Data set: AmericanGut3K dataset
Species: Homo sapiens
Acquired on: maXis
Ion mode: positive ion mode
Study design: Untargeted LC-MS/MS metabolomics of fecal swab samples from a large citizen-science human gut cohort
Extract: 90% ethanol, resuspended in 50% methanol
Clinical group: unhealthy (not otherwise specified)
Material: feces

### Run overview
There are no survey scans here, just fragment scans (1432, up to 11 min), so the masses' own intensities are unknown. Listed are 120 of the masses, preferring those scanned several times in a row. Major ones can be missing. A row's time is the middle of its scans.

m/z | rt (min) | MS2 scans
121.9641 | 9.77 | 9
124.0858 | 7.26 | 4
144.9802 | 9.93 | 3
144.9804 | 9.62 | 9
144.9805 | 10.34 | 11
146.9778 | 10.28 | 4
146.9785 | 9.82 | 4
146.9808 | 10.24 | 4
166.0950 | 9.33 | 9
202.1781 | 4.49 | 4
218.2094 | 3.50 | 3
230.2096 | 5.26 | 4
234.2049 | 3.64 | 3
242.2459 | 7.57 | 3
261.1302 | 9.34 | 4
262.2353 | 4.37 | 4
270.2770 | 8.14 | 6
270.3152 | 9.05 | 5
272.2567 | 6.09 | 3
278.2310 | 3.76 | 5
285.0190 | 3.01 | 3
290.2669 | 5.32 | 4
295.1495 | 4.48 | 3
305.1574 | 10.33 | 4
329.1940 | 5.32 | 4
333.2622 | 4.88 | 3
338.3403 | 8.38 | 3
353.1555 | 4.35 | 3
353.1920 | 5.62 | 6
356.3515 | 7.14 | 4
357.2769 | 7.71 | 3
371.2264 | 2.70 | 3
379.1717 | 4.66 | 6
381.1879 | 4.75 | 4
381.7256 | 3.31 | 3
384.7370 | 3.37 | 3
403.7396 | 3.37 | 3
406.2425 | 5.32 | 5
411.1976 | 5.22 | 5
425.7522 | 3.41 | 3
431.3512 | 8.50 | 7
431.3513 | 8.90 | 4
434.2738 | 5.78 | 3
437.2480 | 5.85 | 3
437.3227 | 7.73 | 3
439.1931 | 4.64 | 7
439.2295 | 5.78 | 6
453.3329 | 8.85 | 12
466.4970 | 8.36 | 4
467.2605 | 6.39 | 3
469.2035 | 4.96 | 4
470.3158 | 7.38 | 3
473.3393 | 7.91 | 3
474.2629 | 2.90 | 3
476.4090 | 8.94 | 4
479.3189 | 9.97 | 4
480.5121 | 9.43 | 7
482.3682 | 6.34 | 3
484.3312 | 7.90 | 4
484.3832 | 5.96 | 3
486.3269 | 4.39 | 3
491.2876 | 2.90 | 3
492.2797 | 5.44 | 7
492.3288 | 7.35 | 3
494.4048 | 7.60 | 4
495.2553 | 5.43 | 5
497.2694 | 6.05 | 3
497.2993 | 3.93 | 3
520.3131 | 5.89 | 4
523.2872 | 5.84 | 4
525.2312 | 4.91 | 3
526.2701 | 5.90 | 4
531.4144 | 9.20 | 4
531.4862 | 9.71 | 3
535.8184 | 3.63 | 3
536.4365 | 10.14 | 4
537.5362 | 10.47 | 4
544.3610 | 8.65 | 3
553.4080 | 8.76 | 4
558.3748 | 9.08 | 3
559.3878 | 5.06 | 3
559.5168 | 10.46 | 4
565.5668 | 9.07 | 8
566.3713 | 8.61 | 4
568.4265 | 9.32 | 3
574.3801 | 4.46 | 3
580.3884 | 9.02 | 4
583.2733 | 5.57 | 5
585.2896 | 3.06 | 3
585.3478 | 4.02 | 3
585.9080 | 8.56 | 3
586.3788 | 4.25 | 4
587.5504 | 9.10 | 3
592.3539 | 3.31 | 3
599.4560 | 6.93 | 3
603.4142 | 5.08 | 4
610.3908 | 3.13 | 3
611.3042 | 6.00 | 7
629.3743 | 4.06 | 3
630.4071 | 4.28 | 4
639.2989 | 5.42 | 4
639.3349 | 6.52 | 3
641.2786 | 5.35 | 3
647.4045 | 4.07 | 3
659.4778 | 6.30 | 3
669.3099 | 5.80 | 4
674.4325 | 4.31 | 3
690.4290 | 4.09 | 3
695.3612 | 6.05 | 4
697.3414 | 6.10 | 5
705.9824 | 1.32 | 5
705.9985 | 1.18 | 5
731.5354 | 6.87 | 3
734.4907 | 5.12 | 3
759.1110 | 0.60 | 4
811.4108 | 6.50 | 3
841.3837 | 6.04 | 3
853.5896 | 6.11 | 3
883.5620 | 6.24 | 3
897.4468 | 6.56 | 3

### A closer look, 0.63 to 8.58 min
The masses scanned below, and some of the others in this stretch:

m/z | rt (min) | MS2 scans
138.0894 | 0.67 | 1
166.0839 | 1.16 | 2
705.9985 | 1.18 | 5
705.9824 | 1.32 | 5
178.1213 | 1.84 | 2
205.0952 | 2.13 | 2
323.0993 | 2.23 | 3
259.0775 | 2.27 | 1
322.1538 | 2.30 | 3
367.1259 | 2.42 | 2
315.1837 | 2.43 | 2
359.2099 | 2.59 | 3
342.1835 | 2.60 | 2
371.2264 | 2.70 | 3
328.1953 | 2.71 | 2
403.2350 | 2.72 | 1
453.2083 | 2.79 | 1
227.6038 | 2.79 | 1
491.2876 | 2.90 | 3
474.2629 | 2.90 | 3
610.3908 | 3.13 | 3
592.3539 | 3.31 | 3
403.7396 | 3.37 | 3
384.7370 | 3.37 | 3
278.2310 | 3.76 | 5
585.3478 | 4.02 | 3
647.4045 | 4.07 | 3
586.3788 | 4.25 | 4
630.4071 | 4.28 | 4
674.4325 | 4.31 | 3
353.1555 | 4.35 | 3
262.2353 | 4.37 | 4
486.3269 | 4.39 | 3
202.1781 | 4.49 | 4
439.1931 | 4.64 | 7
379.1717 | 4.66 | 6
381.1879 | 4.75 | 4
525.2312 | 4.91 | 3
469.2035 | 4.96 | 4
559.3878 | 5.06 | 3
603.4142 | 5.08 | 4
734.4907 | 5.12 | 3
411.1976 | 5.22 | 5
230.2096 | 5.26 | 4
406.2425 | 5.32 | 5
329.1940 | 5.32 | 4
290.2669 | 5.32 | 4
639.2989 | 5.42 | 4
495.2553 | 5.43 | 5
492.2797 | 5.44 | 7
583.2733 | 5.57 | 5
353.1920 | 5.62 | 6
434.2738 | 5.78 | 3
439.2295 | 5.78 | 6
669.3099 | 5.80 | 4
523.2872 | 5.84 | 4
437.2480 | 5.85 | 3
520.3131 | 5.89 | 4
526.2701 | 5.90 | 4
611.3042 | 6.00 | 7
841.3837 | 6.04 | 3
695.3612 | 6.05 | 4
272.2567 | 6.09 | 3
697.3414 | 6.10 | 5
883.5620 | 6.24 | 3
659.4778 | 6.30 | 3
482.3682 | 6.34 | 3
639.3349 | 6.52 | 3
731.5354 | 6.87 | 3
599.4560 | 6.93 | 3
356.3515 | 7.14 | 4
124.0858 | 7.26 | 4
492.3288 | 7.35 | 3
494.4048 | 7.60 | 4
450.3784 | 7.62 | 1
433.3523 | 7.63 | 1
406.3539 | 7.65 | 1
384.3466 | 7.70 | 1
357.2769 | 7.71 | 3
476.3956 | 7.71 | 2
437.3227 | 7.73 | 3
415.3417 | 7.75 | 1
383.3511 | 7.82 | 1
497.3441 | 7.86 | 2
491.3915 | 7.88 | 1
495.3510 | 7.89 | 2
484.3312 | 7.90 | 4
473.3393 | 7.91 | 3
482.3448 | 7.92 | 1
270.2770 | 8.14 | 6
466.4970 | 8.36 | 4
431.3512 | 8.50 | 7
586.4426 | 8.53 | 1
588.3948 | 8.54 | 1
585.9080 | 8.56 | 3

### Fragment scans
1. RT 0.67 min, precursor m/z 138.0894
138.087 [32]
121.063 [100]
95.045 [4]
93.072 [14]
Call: Tentative composition C6H13NNaO+.
Candidates for C6H13NO [M+Na]+, with the chance of each: 6-aminohexan-2-one, CC(=O)CCCCN: 0.18 | Diacetonamine, CC(=O)CC(C)(C)N: 0.05 | something else: 0.77
Annotated peaks: m/z 121.063 C6H10NaO+ (NH3 lost)

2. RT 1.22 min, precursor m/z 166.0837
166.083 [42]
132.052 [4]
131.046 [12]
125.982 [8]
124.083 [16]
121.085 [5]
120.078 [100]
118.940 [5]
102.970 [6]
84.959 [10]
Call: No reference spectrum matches. Formula: undetermined. Losses from the precursor: H2O + NH3 to 131.046, CH2O2 to 120.078.

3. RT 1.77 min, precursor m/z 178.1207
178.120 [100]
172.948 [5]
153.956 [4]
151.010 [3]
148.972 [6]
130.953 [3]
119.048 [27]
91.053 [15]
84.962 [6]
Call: Tentative composition C9H17NNaO+. This scan alone may not settle the call.

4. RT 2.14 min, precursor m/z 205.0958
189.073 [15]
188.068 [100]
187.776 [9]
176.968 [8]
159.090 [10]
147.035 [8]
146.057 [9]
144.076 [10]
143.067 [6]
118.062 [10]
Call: Tentative composition C11H13N2O2+. This scan alone may not settle the call.

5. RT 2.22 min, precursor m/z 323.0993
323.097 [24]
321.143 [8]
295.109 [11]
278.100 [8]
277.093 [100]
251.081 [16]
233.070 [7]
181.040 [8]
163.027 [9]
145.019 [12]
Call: [M+H]+ of C11H19N2O7P; best candidate, uncertain: CC(C)(C)c1onc(OCP(=O)(O)O)c1CC(N)C(=O)O. This scan alone may not settle the call.
Candidates for C11H19N2O7P [M+H]+, with the chance of each: CC(C)(C)c1onc(OCP(=O)(O)O)c1CC(N)C(=O)O: 0.66 | something else: 0.34
Annotated peaks: m/z 163.027 C4H8N2O3P+ | m/z 277.093 C10H18N2O5P+ (CH2O2 lost) | m/z 323.097 C11H20N2O7P+ (precursor)

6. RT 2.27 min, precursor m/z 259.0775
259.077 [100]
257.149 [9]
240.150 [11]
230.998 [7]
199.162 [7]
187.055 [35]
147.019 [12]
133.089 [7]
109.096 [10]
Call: Tentative composition C8H15N6S2+. This scan alone may not settle the call.

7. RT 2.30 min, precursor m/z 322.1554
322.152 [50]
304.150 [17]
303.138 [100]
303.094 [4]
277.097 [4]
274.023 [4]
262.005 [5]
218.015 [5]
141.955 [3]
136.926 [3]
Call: Tentative composition C19H20N3O2+. This scan alone may not settle the call.

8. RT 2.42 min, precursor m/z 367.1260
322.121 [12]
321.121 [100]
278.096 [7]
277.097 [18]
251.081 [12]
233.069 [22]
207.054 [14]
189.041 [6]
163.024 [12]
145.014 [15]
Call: Tentative composition C20H19N2O5+. This scan alone may not settle the call.
Annotated peaks: m/z 145.014 C5H5O5+ | m/z 207.054 C13H7N2O+ | m/z 233.069 C12H11NO4+• | m/z 251.081 C15H11N2O2+ | m/z 277.097 C17H13N2O2+ (C3H6O3 lost) | m/z 321.121 C19H17N2O3+ (CH2O2 lost)

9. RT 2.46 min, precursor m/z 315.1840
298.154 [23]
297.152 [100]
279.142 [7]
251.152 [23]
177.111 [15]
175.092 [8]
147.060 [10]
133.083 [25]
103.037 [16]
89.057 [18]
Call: Reads as magnesium adduct ion (MgC15H31O3S+).

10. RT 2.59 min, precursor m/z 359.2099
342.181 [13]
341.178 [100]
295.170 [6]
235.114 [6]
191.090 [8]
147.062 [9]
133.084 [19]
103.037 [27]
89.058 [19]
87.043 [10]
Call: Reads as magnesium adduct ion (MgC17H35O4S+).

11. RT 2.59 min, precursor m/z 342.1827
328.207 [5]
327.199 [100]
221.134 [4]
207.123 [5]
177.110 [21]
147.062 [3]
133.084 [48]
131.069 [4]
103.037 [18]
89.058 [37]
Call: Reads as magnesium adduct ion (MgC18H28N3S+).

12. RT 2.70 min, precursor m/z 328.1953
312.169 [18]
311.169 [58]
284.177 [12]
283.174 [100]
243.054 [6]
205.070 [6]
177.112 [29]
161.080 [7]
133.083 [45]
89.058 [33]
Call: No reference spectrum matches. Formula: undetermined. Losses from the precursor: NH3 to 311.169, CH3NO to 283.174.

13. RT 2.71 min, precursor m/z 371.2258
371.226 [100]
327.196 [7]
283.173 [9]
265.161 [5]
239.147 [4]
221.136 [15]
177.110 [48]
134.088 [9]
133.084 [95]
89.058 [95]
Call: Ion formula C16H35O9+; adduct and structure open. This scan alone may not settle the call. Some main peaks are unassigned, so the spectrum may be mixed.

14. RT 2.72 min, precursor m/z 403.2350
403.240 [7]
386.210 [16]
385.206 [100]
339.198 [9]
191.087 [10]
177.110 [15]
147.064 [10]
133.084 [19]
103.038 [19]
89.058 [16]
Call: Reads as magnesium adduct ion (MgC14H36N4O6Na+).

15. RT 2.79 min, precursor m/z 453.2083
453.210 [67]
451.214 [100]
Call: Tentative composition C24H31F2O6+. This scan alone may not settle the call. Some main peaks are unassigned, so the spectrum may be mixed.

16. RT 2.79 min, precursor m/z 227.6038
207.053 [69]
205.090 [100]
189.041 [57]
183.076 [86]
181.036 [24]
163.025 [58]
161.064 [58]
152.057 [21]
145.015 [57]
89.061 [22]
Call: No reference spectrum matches. Formula: undetermined.

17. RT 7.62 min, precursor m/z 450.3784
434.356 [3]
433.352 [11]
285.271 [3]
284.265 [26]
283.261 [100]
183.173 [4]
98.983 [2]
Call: Ion formula C24H52NO6+; adduct and structure open. Some main peaks are unassigned, so the spectrum may be mixed.

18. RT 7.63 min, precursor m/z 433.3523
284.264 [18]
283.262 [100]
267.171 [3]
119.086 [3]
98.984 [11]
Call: Likely 2-[2-[2-(2-hydroxyethoxy)ethoxy]ethoxy]ethyl hexadecanoate, CCCCCCCCCCCCCCCC(=O)OCCOCCOCCOCCO or a close isomer (C24H48O6, [M+H]+).
Annotated peaks: m/z 283.262 C18H35O2+

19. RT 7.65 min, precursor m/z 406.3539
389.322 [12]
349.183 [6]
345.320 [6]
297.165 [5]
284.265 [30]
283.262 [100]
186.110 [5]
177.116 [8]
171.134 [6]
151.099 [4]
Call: Tentative composition C22H48NO5+. This scan alone may not settle the call. Some main peaks are unassigned, so the spectrum may be mixed.

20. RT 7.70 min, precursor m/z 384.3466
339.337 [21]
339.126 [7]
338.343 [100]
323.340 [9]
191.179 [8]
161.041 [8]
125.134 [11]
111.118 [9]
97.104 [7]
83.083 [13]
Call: C23H46NO3+; most likely C23H45NO3 as [M+H]+. No structure assigned.
Annotated peaks: m/z 191.179 C14H23+ | m/z 338.343 C22H44NO+ (CH2O2 lost)

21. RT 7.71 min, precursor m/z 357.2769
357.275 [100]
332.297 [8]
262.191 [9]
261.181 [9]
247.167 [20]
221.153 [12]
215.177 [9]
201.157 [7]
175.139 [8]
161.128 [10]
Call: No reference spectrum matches. Formula: undetermined.

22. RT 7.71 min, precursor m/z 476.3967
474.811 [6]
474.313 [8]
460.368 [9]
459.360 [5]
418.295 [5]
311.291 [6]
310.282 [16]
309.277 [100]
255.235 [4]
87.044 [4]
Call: Ion formula C26H54NO6+; adduct and structure open. Some main peaks are unassigned, so the spectrum may be mixed.

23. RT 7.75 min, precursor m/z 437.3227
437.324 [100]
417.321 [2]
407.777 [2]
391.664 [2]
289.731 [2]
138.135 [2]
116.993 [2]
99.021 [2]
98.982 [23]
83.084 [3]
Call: Tentative composition C24H46NaO5+. This ion alone may not settle the call.

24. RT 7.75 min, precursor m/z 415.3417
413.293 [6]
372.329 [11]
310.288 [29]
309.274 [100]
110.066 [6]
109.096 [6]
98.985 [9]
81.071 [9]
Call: Tentative composition C24H47O5+. This scan alone may not settle the call. Some main peaks are unassigned, so the spectrum may be mixed.

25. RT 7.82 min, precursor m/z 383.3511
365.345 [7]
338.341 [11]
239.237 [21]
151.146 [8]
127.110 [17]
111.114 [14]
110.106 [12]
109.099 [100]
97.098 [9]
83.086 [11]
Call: Ion formula C24H47O3+; adduct and structure open. This scan alone may not settle the call. Some main peaks are unassigned, so the spectrum may be mixed.

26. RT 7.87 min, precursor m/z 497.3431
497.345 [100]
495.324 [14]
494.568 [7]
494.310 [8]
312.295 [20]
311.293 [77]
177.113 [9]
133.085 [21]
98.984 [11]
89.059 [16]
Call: Tentative composition C26H50NaO7+.
Annotated peaks: m/z 311.293 C20H39O2+ | m/z 497.345 C26H50NaO7+ (precursor)

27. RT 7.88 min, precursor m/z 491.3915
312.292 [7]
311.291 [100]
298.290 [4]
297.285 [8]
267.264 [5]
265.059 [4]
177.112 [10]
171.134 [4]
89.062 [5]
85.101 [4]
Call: Ion formula C27H55O7+; adduct and structure open. This scan alone may not settle the call. Some main peaks are unassigned, so the spectrum may be mixed.

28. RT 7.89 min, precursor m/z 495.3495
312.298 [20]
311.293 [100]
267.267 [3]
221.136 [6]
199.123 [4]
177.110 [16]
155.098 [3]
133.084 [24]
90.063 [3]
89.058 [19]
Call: Tentative composition C32H47O4+. This scan alone may not settle the call.
Annotated peaks: m/z 311.293 C20H39O2+

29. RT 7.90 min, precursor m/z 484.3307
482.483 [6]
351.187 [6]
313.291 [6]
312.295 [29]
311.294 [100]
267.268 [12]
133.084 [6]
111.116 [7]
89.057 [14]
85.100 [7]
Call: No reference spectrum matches. Formula: undetermined. Small ions: 111.116 C8H15+, 85.100 C6H13+.

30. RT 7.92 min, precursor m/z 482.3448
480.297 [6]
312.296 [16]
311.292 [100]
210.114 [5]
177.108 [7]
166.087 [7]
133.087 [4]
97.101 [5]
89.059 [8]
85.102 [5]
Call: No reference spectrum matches. Formula: undetermined. Small ions: 89.059 C4H9O2+, 85.102 C6H13+.

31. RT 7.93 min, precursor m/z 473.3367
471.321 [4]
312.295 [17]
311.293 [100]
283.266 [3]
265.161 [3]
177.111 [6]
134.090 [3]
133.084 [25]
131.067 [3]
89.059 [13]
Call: Tentative composition C28H45N2O4+. This scan alone may not settle the call.
Annotated peaks: m/z 311.293 C20H39O2+

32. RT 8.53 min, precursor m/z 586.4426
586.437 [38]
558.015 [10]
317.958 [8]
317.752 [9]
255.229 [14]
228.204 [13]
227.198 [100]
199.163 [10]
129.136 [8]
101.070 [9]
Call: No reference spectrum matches. Formula: undetermined. Small ions: 101.070 C4H9N2O+.

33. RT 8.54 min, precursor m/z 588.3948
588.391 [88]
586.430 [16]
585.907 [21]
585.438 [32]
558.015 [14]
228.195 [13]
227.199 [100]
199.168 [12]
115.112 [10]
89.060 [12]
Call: Tentative composition C27H58NO12+. The call may need more than this one scan.
Annotated peaks: m/z 89.060 C4H9O2+ | m/z 115.112 C7H15O+ | m/z 199.168 C12H23O2+ | m/z 227.199 C14H27O2+ | m/z 228.195 C13H26NO2+ | m/z 588.391 C27H58NO12+ (precursor)

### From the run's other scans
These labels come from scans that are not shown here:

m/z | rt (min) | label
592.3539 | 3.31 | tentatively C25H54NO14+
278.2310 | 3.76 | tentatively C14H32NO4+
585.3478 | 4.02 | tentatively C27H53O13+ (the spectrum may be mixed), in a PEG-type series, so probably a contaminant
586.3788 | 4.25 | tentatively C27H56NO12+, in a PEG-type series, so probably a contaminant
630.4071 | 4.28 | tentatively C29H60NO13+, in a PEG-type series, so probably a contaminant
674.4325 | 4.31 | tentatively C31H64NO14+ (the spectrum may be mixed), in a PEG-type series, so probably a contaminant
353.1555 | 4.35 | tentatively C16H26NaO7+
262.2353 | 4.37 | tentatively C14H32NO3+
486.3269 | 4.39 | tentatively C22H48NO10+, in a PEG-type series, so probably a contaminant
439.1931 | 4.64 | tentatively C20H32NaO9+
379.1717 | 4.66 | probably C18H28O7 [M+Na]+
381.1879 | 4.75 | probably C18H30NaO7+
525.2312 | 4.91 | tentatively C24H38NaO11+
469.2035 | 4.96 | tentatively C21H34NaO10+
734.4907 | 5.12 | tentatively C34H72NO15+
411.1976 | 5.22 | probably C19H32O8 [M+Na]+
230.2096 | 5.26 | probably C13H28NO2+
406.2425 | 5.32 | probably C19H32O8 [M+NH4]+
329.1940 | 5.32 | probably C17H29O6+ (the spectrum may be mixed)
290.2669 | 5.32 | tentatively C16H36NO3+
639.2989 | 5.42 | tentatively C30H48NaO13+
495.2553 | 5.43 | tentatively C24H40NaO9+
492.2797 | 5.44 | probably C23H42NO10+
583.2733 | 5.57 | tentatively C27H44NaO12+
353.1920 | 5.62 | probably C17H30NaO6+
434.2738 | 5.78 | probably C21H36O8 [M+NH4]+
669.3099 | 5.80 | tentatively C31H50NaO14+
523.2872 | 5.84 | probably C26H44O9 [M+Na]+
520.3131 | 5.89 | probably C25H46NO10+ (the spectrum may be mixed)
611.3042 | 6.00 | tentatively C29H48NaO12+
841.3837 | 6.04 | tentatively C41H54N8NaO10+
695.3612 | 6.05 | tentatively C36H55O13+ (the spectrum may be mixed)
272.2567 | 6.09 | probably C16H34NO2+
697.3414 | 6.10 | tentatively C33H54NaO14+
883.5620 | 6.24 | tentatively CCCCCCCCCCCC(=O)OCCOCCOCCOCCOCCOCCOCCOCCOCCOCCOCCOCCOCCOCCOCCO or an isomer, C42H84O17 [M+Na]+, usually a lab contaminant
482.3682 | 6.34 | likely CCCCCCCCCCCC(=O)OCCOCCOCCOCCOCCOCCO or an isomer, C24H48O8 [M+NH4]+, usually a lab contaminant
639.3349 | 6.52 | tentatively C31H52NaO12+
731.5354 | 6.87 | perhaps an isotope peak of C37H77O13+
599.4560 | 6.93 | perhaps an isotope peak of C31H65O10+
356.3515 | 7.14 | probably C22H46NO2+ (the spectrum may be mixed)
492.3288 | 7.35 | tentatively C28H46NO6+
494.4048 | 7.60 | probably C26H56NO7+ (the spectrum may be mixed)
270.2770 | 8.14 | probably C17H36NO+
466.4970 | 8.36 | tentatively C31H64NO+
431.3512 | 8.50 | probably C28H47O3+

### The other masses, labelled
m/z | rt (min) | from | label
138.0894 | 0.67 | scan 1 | tentatively C6H13NNaO+
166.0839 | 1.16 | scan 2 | unknown
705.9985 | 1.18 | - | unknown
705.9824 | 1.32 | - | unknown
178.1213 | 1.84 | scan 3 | tentatively C9H17NNaO+
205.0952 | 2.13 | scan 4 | tentatively C11H13N2O2+
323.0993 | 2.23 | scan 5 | tentatively CC(C)(C)c1onc(OCP(=O)(O)O)c1CC(N)C(=O)O, C11H19N2O7P [M+H]+
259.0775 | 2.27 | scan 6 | tentatively C8H15N6S2+
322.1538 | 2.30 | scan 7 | tentatively C19H20N3O2+
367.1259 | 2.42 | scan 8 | tentatively C20H19N2O5+
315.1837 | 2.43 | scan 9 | probably a magnesium adduct ion, in a PEG-type series, so probably a contaminant
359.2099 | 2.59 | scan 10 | probably a magnesium adduct ion, in a PEG-type series, so probably a contaminant
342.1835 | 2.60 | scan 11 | probably a magnesium adduct ion, in a PEG-type series, so probably a contaminant
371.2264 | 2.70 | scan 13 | probably C16H35O9+ (the spectrum may be mixed)
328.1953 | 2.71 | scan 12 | unknown
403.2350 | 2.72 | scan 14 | probably a magnesium adduct ion, in a PEG-type series, so probably a contaminant
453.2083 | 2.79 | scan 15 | tentatively C24H31F2O6+ (the spectrum may be mixed), in a PEG-type series, so probably a contaminant
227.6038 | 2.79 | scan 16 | unknown
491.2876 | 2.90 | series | probably an ethoxylated polymer, one of a series with steps of C2H4O
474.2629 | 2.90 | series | probably an ethoxylated polymer, one of a series with steps of C2H4O
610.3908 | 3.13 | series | probably an ethoxylated polymer, one of a series with steps of C2H4O
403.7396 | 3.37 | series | probably an ethoxylated polymer, one of a series with steps of C2H4O
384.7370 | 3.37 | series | probably an ethoxylated polymer, one of a series with steps of C2H4O
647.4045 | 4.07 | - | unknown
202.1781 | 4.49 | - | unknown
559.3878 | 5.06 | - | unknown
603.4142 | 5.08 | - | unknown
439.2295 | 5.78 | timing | probably [M+Na]+ of the molecule that gives 434.2738 (C21H36O8)
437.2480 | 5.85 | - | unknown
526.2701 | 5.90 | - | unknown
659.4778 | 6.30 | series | probably an ethoxylated polymer, one of a series with steps of C2H4O
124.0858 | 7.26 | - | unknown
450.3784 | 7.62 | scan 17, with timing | probably [M+NH4]+ of the molecule that gives 433.3523 (C24H48O6), usually a lab contaminant
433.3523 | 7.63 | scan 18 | likely 2-[2-[2-(2-hydroxyethoxy)ethoxy]ethoxy]ethyl hexadecanoate or an isomer, C24H48O6 [M+H]+, usually a lab contaminant
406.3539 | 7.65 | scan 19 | tentatively C22H48NO5+ (the spectrum may be mixed)
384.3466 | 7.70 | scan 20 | probably C23H45NO3 [M+H]+
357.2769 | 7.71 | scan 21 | unknown
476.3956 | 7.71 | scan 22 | probably C26H54NO6+ (the spectrum may be mixed)
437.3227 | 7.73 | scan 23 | tentatively C24H46NaO5+
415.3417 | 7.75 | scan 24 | tentatively C24H47O5+ (the spectrum may be mixed)
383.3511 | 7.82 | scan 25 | probably C24H47O3+ (the spectrum may be mixed)
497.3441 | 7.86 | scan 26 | tentatively C26H50NaO7+
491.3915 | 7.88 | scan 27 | probably C27H55O7+ (the spectrum may be mixed)
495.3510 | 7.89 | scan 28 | tentatively C32H47O4+
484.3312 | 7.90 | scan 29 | unknown
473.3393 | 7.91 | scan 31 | tentatively C28H45N2O4+
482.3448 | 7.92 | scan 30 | unknown
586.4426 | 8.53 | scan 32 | unknown
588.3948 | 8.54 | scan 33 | tentatively C27H58NO12+
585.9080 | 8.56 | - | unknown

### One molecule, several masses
- At 5.78 min, 2 masses probably come from one molecule, C21H36O8: 434.2738 [M+NH4]+ and 439.2295 [M+Na]+.
- At 7.63 min, 2 masses probably come from one molecule, likely 2-[2-[2-(2-hydroxyethoxy)ethoxy]ethoxy]ethyl hexadecanoate or an isomer (C24H48O6), usually a lab contaminant: 433.3523 [M+H]+ and 450.3784 [M+NH4]+.